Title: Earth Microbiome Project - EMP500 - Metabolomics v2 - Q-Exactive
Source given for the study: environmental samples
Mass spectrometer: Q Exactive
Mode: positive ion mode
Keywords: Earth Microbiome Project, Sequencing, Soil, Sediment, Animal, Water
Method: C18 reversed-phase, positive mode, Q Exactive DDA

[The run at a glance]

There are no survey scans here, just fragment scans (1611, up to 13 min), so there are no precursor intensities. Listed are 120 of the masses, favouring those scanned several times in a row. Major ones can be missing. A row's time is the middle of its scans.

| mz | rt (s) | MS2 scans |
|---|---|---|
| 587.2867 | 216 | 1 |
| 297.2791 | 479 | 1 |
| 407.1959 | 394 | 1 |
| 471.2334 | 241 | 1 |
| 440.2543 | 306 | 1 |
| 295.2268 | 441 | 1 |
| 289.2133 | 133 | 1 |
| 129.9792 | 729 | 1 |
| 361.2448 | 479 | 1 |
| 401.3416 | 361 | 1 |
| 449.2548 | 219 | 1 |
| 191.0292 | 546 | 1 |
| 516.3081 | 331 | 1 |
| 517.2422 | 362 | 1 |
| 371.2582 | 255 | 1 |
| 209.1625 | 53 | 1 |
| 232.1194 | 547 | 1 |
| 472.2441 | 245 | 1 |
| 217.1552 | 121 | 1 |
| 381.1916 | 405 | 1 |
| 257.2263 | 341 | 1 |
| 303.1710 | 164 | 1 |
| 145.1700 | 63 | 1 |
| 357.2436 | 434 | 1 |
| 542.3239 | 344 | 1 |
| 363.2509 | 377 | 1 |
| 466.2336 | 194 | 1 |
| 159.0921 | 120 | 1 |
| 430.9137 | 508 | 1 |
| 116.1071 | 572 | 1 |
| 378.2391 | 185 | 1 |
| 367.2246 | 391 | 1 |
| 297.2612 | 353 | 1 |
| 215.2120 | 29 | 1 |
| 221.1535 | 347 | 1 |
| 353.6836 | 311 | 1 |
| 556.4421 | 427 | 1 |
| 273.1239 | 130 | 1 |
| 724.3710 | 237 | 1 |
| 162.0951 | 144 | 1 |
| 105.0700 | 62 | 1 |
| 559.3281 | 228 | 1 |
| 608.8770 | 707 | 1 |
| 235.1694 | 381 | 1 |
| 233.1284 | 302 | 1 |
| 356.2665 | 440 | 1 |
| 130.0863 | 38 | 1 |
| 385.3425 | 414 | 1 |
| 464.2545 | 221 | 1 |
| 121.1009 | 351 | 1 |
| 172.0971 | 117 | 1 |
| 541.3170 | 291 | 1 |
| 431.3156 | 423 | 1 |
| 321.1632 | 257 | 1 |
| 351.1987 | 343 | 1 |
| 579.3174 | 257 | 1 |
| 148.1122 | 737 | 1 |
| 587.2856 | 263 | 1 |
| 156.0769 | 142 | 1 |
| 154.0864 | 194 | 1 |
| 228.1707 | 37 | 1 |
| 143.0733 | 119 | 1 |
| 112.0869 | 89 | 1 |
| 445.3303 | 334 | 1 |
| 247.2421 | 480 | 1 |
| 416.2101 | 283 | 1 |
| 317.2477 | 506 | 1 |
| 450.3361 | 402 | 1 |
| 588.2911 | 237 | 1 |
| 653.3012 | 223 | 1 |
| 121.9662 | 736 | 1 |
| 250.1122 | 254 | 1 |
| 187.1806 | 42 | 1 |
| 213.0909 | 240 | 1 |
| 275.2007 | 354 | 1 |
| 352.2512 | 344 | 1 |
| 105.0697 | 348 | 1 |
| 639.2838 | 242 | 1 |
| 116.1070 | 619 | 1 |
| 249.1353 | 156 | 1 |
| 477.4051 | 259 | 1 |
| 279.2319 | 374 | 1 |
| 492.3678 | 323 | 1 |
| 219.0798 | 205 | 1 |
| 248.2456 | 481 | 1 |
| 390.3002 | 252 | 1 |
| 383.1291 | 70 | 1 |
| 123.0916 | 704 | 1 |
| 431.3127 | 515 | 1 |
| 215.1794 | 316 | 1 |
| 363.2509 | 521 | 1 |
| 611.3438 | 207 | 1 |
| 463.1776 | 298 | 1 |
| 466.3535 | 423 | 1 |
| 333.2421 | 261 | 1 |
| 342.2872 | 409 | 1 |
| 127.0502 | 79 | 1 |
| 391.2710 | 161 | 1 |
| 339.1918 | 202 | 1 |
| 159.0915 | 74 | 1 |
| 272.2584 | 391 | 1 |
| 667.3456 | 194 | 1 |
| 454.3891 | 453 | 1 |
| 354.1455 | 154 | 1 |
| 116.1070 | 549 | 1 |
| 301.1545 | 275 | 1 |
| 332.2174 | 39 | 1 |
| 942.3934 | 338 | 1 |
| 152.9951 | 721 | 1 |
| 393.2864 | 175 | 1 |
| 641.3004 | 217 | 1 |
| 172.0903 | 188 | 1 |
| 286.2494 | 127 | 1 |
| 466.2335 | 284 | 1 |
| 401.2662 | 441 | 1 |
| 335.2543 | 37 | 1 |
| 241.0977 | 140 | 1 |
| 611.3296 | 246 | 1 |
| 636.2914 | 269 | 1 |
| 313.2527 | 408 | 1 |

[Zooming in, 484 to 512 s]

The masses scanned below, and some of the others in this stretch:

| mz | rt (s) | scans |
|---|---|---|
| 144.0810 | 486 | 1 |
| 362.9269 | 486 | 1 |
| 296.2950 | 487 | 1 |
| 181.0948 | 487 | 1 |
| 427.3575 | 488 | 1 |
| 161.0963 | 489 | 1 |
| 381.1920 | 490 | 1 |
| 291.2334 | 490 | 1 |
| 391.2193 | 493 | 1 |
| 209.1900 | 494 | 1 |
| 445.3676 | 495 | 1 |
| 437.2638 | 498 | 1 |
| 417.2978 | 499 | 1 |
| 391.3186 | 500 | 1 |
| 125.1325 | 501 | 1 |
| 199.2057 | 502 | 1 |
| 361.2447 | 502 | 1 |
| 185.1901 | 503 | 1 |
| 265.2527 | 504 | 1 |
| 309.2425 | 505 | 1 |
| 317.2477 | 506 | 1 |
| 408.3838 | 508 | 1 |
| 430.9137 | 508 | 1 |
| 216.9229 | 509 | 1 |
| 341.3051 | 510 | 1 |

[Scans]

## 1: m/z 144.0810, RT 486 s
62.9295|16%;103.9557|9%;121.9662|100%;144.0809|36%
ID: Likely inorganic or metal-containing ion. (p = 0.80)

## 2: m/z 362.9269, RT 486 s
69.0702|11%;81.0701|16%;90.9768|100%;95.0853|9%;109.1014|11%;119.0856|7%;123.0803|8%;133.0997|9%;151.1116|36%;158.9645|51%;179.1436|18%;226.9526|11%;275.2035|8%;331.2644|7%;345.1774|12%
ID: Likely salt cluster ion. (p = 0.80)

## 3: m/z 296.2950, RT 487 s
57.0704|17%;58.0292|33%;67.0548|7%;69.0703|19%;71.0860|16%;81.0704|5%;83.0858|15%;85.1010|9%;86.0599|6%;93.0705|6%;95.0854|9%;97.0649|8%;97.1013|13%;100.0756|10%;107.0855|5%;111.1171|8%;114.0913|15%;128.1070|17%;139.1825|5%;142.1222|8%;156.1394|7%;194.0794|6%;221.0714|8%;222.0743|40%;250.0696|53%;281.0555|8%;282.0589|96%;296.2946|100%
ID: Ion formula C19H38NO+; adduct and structure open. A better scan would help confirm this.

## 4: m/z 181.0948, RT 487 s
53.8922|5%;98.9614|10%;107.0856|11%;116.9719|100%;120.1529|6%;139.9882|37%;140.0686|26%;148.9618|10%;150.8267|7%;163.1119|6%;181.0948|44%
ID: Tentative composition C7H14N2NaO2+. Some main peaks are unassigned, so the spectrum may be mixed.

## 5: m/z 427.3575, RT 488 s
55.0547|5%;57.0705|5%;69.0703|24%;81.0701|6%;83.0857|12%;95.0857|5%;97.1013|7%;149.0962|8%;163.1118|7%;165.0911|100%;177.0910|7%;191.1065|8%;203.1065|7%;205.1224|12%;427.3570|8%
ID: Ion formula C29H47O2+; adduct and structure open. (p = 0.99).
Annotated peaks: 55.0547 C4H7+; 57.0705 C4H9+; 69.0703 C5H9+; 81.0701 C6H9+; 83.0857 C6H11+; 95.0857 C7H11+; 97.1013 C7H13+; 149.0962 C10H13O+; 163.1118 C11H15O+; 165.0911 C10H13O2+; 177.0910 C11H13O2+; 191.1065 C12H15O2+; 203.1065 C13H15O2+; 205.1224 C13H17O2+; 427.3570 precursor

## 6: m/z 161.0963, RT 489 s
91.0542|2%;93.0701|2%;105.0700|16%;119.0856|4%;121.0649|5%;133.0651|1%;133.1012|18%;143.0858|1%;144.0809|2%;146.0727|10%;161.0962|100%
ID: Ion formula C11H13O+; adduct and structure open. (p = 1.00).
Ranked candidates: 2,8-dimethyl-3,4-dihydro-2H-chromen-4-ol, Cc1cccc2c1OC(C)CC2O as [M+H-H2O]+ 4%; 2,6-dimethyl-2H-chromene, Cc1ccc2c(c1)C=CC(C)O2 as [M+H]+ 3%; 2,7-dimethyl-2H-chromene, Cc1ccc2c(c1)OC(C)C=C2 as [M+H]+ 3%; Cc1ccc2c(c1)C(O)C(C)CO2 as [M+H-H2O]+ (in silico) 3%; something else 87%
Annotated peaks: 91.0542 C7H7+ loss of C4H6O; 93.0701 C7H9+ loss of C4H4O; 105.0700 C8H9+ loss of C3H4O; 119.0856 C9H11+ loss of C2H2O; 121.0649 C8H9O+ loss of C3H4; 133.0651 C9H9O+ loss of C2H4; 133.1012 C10H13+ loss of CO; 143.0858 C11H11+ loss of H2O; 146.0727 C10H10O+•; 161.0962 precursor

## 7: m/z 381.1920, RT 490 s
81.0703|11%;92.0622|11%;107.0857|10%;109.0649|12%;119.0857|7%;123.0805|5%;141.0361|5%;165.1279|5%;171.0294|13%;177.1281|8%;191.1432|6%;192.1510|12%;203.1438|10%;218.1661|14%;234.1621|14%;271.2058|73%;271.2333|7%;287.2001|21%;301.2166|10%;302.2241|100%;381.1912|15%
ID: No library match. No formula scored well. By mass alone: 165.1279 C11H17O+, 119.0857 C9H11+, 109.0649 C7H9O+, 107.0857 C8H11+, 81.0703 C6H9+.

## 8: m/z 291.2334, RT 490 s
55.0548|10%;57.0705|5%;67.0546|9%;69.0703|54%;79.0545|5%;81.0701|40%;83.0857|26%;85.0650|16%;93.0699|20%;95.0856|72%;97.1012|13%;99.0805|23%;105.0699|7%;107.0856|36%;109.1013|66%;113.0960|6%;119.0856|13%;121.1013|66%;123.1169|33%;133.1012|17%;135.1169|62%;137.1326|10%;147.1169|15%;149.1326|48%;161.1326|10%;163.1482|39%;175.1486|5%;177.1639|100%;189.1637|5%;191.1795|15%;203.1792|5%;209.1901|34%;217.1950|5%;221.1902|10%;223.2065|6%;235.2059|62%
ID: Ion formula C19H31O2+; adduct and structure open. (p = 1.00).
Annotated peaks: 55.0548 C4H7+; 57.0705 C4H9+; 67.0546 C5H7+; 69.0703 C5H9+; 79.0545 C6H7+; 81.0701 C6H9+; 83.0857 C6H11+; 85.0650 C5H9O+; 93.0699 C7H9+; 95.0856 C7H11+; 97.1012 C7H13+; 99.0805 C6H11O+; 105.0699 C8H9+; 107.0856 C8H11+; 109.1013 C8H13+; 113.0960 C7H13O+; 119.0856 C9H11+; 121.1013 C9H13+; 123.1169 C9H15+; 133.1012 C10H13+; 135.1169 C10H15+; 137.1326 C10H17+; 147.1169 C11H15+; 149.1326 C11H17+; 161.1326 C12H17+; 163.1482 C12H19+; 175.1486 C13H19+; 177.1639 C13H21+; 189.1637 C14H21+; 191.1795 C14H23+; 203.1792 C15H23+ loss of C4H8O2; 209.1901 C14H25O+ loss of C5H6O; 217.1950 C16H25+ loss of C3H6O2; 221.1902 C15H25O+ loss of C4H6O; 223.2065 C15H27O+ loss of C4H4O; 235.2059 C16H27O+ loss of C3H4O

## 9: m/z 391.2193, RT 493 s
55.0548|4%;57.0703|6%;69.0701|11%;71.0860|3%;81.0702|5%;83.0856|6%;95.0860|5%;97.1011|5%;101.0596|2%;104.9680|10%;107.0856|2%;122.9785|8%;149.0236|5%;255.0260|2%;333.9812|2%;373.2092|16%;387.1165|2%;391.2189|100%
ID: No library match. No formula scored well. Neutral losses: H2O to 373.2092. By mass alone: 107.0856 C8H11+, 101.0596 C5H9O2+, 97.1011 C7H13+, 95.0860 C7H11+, 83.0856 C6H11+, 81.0702 C6H9+, 71.0860 C5H11+, 69.0701 C5H9+, 57.0703 C4H9+.

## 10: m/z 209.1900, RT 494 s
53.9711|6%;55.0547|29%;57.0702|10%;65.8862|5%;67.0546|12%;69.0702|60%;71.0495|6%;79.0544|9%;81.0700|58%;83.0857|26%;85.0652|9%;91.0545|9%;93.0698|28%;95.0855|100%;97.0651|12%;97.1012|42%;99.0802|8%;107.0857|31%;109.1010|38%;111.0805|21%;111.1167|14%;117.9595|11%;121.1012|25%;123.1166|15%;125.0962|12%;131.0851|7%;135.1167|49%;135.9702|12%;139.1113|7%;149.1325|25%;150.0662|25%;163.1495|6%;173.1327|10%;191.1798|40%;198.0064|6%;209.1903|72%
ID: Ion formula C14H25O+; adduct and structure open. (p = 1.00). Class: Fatty Acyls.
Annotated peaks: 55.0547 C4H7+; 57.0702 C4H9+; 67.0546 C5H7+; 69.0702 C5H9+; 71.0495 C4H7O+; 79.0544 C6H7+; 81.0700 C6H9+; 83.0857 C6H11+; 85.0652 C5H9O+; 91.0545 C7H7+; 93.0698 C7H9+; 95.0855 C7H11+; 97.0651 C6H9O+; 97.1012 C7H13+; 99.0802 C6H11O+; 107.0857 C8H11+; 109.1010 C8H13+; 111.0805 C7H11O+ loss of C7H14; 111.1167 C8H15+ loss of C6H10O; 121.1012 C9H13+ loss of C5H12O; 123.1166 C9H15+ loss of C5H10O; 125.0962 C8H13O+ loss of C6H12; 135.1167 C10H15+ loss of C4H10O; 139.1113 C9H15O+ loss of C5H10; 149.1325 C11H17+ loss of C3H8O; 191.1798 C14H23+ loss of H2O; 209.1903 precursor

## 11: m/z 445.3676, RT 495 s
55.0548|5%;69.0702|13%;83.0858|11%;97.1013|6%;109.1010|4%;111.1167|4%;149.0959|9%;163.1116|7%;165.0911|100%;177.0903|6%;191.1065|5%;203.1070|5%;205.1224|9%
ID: Ion formula C29H49O3+; adduct and structure open. (p = 1.00). Class: Prenol lipids.
Annotated peaks: 55.0548 C4H7+; 69.0702 C5H9+; 83.0858 C6H11+; 97.1013 C7H13+; 109.1010 C8H13+; 111.1167 C8H15+; 149.0959 C10H13O+; 163.1116 C11H15O+; 165.0911 C10H13O2+; 177.0903 C11H13O2+; 191.1065 C12H15O2+; 203.1070 C13H15O2+; 205.1224 C13H17O2+

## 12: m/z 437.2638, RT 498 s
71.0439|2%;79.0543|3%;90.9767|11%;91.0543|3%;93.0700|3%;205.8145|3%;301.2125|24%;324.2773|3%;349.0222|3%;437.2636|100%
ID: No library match. No formula scored well. By mass alone: 93.0700 C7H9+, 91.0543 C7H7+, 79.0543 C6H7+.

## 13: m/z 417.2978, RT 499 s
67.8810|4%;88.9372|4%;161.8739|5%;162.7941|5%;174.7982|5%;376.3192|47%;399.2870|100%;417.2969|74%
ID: Tentative composition C24H42NaO4+. A better scan would help confirm this. (p = 0.71).
Annotated peaks: 399.2870 C24H40NaO3+ loss of H2O; 417.2969 precursor

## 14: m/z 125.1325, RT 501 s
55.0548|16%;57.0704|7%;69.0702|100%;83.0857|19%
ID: Ion formula C9H17+; adduct and structure open. (p = 1.00).
Annotated peaks: 55.0548 C4H7+ loss of C5H10; 57.0704 C4H9+ loss of C5H8; 69.0702 C5H9+ loss of C4H8; 83.0857 C6H11+ loss of C3H6

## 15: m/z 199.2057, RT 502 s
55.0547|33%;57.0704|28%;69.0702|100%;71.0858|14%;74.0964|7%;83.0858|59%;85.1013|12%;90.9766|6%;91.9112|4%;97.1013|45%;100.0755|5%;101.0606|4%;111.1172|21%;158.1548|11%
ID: C13H27O+; most likely C13H26O as [M+H]+. No structure assigned. (p = 0.91).
Annotated peaks: 55.0547 C4H7+; 57.0704 C4H9+; 69.0702 C5H9+; 71.0858 C5H11+; 83.0858 C6H11+; 85.1013 C6H13+; 97.1013 C7H13+; 111.1172 C8H15+ loss of C5H12O

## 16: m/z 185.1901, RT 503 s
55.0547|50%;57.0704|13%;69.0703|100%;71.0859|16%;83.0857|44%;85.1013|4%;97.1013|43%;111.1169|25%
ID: Ion formula C12H25O+; adduct and structure open. (p = 1.00).
Annotated peaks: 55.0547 C4H7+; 57.0704 C4H9+; 69.0703 C5H9+; 71.0859 C5H11+; 83.0857 C6H11+; 85.1013 C6H13+; 97.1013 C7H13+ loss of C5H12O; 111.1169 C8H15+ loss of C4H10O

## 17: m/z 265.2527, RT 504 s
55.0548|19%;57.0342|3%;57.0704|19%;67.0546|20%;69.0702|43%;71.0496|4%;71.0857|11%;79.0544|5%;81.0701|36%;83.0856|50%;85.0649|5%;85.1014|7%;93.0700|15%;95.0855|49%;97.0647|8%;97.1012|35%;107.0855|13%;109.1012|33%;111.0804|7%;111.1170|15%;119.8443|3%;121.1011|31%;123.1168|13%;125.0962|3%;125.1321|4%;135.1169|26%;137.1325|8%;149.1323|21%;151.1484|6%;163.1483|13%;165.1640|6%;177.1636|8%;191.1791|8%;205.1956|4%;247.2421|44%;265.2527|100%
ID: [M+H-H2O]+ of FA 18:1, C18H34O2; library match, given at the level the spectrum supports. (fatty acid).
Annotated peaks: 55.0548 C4H7+; 57.0342 C3H5O+; 57.0704 C4H9+; 67.0546 C5H7+; 69.0702 C5H9+; 71.0496 C4H7O+; 71.0857 C5H11+; 79.0544 C6H7+; 81.0701 C6H9+; 83.0856 C6H11+; 85.0649 C5H9O+; 85.1014 C6H13+; 93.0700 C7H9+; 95.0855 C7H11+; 97.0647 C6H9O+; 97.1012 C7H13+; 107.0855 C8H11+; 109.1012 C8H13+; 111.0804 C7H11O+; 111.1170 C8H15+; 121.1011 C9H13+; 123.1168 C9H15+; 125.0962 C8H13O+; 125.1321 C9H17+; 135.1169 C10H15+; 137.1325 C10H17+; 149.1323 C11H17+; 151.1484 C11H19+; 163.1483 C12H19+; 165.1640 C12H21+; 177.1636 C13H21+ loss of C5H12O; 191.1791 C14H23+ loss of C4H10O; 247.2421 C18H31+ loss of H2O; 265.2527 precursor

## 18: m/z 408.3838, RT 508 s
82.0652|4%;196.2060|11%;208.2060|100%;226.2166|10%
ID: Ion formula C26H50NO2+; adduct and structure open. (p = 1.00). Class: Sphingolipids.
Annotated peaks: 82.0652 C5H8N+; 196.2060 C13H26N+; 208.2060 C14H26N+; 226.2166 C14H28NO+

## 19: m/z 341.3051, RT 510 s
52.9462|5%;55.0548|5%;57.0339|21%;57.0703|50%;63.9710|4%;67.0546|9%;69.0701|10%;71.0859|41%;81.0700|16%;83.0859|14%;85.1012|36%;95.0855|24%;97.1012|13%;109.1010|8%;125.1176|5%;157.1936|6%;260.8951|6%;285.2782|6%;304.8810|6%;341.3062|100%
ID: Ion formula C21H41O3+; adduct and structure open. (p = 1.00). Class: Glycerolipids.
Annotated peaks: 55.0548 C4H7+; 57.0339 C3H5O+; 57.0703 C4H9+; 67.0546 C5H7+; 69.0701 C5H9+; 71.0859 C5H11+; 81.0700 C6H9+; 83.0859 C6H11+; 85.1012 C6H13+; 95.0855 C7H11+; 97.1012 C7H13+; 109.1010 C8H13+; 285.2782 C18H37O2+ loss of C3H4O; 341.3062 precursor

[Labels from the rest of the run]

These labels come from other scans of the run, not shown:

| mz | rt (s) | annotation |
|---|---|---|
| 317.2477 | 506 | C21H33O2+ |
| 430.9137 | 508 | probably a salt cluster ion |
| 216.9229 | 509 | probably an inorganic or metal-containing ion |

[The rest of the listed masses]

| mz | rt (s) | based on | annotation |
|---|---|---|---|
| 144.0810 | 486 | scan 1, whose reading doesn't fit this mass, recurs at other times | unknown (perhaps background, or a peak's tail) |
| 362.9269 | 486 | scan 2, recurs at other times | probably a salt cluster ion (perhaps background, or a peak's tail) |
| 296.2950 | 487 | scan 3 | probably C19H38NO+ |
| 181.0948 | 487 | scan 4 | tentatively C7H14N2NaO2+ (the spectrum may be mixed) |
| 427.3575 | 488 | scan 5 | C29H47O2+ |
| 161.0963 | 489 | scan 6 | C11H13O+ |
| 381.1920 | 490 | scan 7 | unknown |
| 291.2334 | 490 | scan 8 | C19H31O2+ |
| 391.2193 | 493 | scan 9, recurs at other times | unknown (perhaps background, or a peak's tail) |
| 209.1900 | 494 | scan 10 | C14H25O+ |
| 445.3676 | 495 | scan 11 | C29H49O3+ |
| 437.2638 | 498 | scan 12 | unknown |
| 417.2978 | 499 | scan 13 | tentatively C24H42NaO4+ |
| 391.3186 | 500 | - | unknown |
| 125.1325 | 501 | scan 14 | C9H17+ |
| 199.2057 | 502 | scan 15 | probably C13H26O [M+H]+ |
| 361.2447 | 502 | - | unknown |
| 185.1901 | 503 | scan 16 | C12H25O+ |
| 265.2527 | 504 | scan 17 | putatively FA 18:1, C18H34O2 [M+H-H2O]+ |
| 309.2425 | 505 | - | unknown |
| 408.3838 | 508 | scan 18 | C26H50NO2+ |
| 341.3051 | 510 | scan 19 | C21H41O3+ |